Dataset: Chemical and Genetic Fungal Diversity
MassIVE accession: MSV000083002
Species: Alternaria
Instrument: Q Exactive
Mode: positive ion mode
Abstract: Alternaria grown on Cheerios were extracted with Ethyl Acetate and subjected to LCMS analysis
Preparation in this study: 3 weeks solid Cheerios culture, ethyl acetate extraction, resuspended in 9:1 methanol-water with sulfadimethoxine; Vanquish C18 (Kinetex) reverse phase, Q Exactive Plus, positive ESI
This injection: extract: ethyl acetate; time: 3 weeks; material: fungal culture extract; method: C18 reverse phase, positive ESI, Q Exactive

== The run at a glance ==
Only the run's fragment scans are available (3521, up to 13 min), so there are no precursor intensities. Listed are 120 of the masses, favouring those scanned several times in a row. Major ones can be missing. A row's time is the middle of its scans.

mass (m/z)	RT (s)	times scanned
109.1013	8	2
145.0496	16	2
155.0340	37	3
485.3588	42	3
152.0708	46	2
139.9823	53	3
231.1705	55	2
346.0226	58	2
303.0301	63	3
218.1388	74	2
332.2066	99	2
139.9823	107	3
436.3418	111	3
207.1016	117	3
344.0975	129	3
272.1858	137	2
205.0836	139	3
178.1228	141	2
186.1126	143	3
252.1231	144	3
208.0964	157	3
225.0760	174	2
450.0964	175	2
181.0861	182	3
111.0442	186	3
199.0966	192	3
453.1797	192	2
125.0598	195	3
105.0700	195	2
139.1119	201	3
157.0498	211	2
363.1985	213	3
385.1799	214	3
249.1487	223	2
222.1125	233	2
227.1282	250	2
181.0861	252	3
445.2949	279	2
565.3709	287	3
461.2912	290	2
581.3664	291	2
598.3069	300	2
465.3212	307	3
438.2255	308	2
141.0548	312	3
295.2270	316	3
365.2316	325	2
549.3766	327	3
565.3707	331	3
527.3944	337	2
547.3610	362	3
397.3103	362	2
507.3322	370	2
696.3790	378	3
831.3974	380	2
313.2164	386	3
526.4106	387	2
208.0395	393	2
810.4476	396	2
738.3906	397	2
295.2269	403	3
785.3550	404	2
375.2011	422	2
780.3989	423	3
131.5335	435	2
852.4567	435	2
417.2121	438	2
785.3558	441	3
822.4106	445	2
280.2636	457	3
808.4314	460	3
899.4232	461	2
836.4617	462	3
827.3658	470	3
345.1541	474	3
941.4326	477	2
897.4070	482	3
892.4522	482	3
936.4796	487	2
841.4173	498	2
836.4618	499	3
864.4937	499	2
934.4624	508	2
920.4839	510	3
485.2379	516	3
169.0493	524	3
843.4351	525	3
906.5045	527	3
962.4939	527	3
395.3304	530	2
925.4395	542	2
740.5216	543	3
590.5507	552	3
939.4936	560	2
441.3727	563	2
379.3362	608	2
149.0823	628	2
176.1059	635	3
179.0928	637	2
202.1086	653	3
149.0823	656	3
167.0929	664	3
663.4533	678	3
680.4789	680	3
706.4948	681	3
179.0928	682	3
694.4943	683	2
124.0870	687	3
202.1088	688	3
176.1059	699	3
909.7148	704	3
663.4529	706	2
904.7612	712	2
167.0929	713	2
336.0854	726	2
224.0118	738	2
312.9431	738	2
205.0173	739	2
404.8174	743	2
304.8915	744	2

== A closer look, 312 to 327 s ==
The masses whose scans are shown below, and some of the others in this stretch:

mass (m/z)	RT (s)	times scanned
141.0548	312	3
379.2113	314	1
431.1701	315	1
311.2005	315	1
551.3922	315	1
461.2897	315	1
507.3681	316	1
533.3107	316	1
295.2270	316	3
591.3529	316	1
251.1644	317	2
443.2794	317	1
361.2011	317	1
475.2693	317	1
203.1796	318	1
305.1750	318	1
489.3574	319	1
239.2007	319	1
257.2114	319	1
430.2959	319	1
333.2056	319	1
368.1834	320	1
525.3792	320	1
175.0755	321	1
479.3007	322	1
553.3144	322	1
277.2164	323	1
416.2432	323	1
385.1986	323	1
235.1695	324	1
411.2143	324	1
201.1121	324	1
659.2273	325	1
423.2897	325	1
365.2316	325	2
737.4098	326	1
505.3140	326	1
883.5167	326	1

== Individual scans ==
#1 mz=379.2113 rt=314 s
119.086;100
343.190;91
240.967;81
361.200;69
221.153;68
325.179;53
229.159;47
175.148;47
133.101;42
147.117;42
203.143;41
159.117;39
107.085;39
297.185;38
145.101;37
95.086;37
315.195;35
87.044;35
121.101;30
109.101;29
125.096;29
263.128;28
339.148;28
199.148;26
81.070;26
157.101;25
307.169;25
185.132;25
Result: The ion is C21H31O6+.

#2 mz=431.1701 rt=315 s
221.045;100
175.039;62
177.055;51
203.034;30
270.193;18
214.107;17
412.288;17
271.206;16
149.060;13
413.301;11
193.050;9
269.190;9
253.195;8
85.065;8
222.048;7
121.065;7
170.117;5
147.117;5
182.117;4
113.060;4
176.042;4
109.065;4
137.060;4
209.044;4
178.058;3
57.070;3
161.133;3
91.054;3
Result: Peaks explained: 221.045 C11H9O5+, 175.039 C10H7O3+. Likely formula C23H26O8 ([M+H]+, ion C23H27O8+).

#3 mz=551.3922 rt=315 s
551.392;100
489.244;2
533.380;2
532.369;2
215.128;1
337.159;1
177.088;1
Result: Ion formula probably C30H56NaO7+. This scan alone may not settle the call.

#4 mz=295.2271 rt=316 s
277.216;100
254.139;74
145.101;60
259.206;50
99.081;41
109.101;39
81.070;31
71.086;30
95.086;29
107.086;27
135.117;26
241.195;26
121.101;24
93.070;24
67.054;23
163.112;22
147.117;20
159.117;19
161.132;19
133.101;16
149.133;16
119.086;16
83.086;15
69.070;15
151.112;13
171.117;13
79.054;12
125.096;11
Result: The ion is C18H31O3+.

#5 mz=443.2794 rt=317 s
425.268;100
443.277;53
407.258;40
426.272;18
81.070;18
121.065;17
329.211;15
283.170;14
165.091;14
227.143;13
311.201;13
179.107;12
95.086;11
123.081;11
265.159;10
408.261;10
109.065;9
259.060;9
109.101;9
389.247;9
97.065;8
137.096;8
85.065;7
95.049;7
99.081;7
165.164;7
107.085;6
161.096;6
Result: The ion is C27H39O5+.

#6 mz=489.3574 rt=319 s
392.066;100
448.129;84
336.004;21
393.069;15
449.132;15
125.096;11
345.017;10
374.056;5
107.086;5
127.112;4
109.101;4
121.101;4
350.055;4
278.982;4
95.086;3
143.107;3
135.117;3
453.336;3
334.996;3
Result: The ion is C30H49O5+. This scan alone may not settle the call. Much of the strong signal is not assigned to this ion.

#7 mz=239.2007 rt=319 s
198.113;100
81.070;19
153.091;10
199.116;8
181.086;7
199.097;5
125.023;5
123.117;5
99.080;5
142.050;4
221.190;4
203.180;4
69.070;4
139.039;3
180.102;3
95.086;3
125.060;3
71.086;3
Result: Assigned product ions: 153.091 C9H13O2+, 123.117 C9H15+, 99.080 C6H11O+, 81.070 C6H9+. Likely formula C15H26O2 ([M+H]+, ion C15H27O2+). Much of the strong signal is not assigned to this ion.

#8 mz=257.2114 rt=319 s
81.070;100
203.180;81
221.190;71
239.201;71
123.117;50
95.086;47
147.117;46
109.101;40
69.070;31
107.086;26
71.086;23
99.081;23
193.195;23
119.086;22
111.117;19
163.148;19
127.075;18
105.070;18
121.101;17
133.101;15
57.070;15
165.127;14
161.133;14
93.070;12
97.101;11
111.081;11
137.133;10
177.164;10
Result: Fragments: 203.180 C15H23+, 81.070 C6H9+. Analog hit: 16-hydroxypalmitic acid | O=C(O)CCCCCCCCCCCCCCCO | [M+H]+ | delta -16.0313 | -CH4. Formula C15H28O3, [M+H]+. The formula is firmer than the structure.

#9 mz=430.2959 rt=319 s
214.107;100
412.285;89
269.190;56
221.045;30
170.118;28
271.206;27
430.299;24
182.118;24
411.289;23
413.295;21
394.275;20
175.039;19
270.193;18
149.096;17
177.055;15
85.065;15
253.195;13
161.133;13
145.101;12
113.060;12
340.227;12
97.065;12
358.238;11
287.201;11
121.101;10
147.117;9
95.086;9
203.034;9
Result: Assigned ions: 412.285 C26H38NO3+, 269.190 C19H25O+, 214.107 C10H16NO4+, 170.118 C9H16NO2+. The ion is C26H40NO4+.

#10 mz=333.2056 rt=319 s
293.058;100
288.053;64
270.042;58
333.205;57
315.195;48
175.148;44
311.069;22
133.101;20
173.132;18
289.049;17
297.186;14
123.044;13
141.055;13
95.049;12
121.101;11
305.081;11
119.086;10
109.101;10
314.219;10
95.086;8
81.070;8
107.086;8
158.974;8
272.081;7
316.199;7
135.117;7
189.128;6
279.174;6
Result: Precursor loses H2O to 315.195. Likely formula C20H28O4 ([M+H]+, ion C20H29O4+).

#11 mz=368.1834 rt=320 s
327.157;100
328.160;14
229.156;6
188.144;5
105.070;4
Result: Ion formula probably C20H27NNaO4+.

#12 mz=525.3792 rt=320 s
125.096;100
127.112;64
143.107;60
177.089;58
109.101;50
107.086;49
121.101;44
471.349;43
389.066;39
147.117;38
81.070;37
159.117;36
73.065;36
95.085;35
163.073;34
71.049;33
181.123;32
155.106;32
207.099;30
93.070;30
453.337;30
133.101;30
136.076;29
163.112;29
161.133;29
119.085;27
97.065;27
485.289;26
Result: Fragments: 127.112 C8H15O+, 125.096 C8H13O+. Likely formula C30H52O7 ([M+H]+, ion C30H53O7+). Likely class: Prenol lipids.
Possible structures for C30H52O7 [M+H]+ (probability):
  Pseudodehydrothyrsiferol, C=C(CCC(O)C1(C)CCC(C(C)(C)O)O1)C1CCC2OC(C3(C)CCC(C(C)(C)O)O3)CCC2(C)O1 (0.08)
  CC(CO)C1CCC(C)(C2CCC(C)(C3CCC(C4(C)CCC(C5(C)CCC(C(C)(C)O)O5)O4)O3)O2)O1 (0.03)
  not listed (0.89)

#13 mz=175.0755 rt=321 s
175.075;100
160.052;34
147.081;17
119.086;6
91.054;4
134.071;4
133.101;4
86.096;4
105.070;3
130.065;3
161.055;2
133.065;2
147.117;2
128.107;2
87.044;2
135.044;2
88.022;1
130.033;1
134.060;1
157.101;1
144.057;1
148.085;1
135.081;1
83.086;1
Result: Precursor loses CO to 147.081. Small ions: 134.071 C7H8N3+, 119.086 C9H11+, 105.070 C8H9+, 91.054 C7H7+, 86.096 C5H12N+.

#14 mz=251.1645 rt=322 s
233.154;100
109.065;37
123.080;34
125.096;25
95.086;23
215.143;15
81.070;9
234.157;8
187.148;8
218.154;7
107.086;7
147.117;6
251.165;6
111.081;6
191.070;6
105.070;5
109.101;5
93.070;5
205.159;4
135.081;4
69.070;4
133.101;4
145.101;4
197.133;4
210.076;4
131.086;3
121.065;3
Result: Assigned ions: 233.154 C15H21O2+, 215.143 C15H19O+, 125.096 C8H13O+, 123.080 C8H11O+, 109.065 C7H9O+, 95.086 C7H11+. Likely formula C15H22O3 ([M+H]+, ion C15H23O3+).

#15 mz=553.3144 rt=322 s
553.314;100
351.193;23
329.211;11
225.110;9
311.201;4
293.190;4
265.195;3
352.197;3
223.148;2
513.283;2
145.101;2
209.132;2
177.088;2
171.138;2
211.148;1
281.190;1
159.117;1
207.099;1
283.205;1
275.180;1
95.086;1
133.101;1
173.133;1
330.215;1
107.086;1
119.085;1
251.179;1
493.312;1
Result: Small ions: 171.138 C10H19O2+, 159.117 C12H15+, 145.101 C11H13+, 133.101 C10H13+, 95.086 C7H11+. Tentative formulas, best first: C31H46NaO7+, score 0.20.

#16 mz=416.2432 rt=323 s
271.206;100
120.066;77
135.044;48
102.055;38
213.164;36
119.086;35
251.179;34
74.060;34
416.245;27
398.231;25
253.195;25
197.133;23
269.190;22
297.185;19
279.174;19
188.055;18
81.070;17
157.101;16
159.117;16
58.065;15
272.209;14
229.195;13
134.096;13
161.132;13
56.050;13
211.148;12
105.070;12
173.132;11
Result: The ion is C24H34NO5+.

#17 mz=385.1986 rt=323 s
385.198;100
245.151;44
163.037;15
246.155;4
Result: Likely formula C21H30O5 ([M+Na]+, ion C21H30NaO5+).
Possible structures for C21H30O5 [M+Na]+ (probability):
  Talarolutin A, CC1CC(=O)C2=C(O1)OC1(C)CCC3C(C)(C)C(O)CC(=O)C3(C)C1C2 (0.06)
  CC1CC(=O)C2=C(O1)OC1(C)CCC3(O)C(C)(C)CCC(=O)C3(C)C1C2 (0.04)
  not listed (0.90)

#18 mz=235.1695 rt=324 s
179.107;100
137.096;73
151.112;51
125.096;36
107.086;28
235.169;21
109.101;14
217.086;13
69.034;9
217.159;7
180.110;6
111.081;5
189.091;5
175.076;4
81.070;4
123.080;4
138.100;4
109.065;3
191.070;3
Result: The ion is C15H23O2+.

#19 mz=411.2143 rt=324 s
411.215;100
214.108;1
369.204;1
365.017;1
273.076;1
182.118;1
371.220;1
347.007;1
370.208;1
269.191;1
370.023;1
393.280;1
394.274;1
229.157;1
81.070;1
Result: Precursor loses C2H2O to 369.204. The ion is C23H32NaO5+. This scan alone may not settle the call.

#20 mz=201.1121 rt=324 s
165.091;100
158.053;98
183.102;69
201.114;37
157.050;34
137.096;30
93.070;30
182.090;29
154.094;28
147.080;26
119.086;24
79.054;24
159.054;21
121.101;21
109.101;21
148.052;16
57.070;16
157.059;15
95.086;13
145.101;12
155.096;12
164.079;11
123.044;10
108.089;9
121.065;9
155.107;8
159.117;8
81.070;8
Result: Fragment formulas: 183.102 C10H15O3+, 165.091 C10H13O2+, 157.050 C7H9O4+, 137.096 C9H13O+. Likely formula C10H16O4 ([M+H]+, ion C10H17O4+).

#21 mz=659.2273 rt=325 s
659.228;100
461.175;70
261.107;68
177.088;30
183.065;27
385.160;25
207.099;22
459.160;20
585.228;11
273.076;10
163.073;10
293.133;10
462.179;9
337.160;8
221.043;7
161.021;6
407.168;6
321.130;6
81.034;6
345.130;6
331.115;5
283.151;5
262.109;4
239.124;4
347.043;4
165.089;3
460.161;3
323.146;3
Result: Precursor loses C2H2O3 to 585.228. Small ions: 81.034 C5H5O+.

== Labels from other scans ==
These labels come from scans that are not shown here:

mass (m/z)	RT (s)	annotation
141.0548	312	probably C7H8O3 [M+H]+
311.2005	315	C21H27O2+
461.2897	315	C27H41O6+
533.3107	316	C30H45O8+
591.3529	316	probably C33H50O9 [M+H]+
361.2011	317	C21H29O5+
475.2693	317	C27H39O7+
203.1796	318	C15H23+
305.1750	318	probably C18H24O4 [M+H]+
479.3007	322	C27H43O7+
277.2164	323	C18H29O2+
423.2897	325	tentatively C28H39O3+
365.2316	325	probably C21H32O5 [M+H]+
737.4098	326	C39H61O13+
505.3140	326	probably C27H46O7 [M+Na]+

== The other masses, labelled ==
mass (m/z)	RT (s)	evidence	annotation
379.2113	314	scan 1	C21H31O6+
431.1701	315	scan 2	probably C23H26O8 [M+H]+
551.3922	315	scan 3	tentatively C30H56NaO7+
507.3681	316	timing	probably [M+H-H2O]+ of the molecule that gives 525.3792 (C30H52O7)
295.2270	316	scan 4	C18H31O3+
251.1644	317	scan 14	probably C15H22O3 [M+H]+
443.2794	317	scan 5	C27H39O5+
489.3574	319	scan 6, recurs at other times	probably C30H49O5+ (the spectrum may be mixed) (perhaps background, or a peak's tail)
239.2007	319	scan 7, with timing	probably [M+H-H2O]+ of the molecule that gives 257.2114 (C15H28O3)
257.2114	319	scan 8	probably C15H28O3 [M+H]+
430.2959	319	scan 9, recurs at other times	C26H40NO4+ (perhaps background, or a peak's tail)
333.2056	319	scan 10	probably C20H28O4 [M+H]+
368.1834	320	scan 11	tentatively C20H27NNaO4+
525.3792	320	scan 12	probably C30H52O7 [M+H]+
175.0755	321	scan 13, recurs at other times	no label (perhaps background, or a peak's tail)
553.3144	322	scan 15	no label
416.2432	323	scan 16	C24H34NO5+
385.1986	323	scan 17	probably C21H30O5 [M+Na]+
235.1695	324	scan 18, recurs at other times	C15H23O2+ (perhaps background, or a peak's tail)
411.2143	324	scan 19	probably C23H32NaO5+
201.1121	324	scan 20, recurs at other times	probably C10H16O4 [M+H]+ (perhaps background, or a peak's tail)
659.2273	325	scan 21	no label
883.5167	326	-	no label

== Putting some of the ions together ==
- At 319 s, 2 masses probably come from one molecule, C15H28O3: 257.2114 [M+H]+ and 239.2007 [M+H-H2O]+.
- At 320 s, 2 masses probably come from one molecule, C30H52O7: 525.3792 [M+H]+ and 507.3681 [M+H-H2O]+.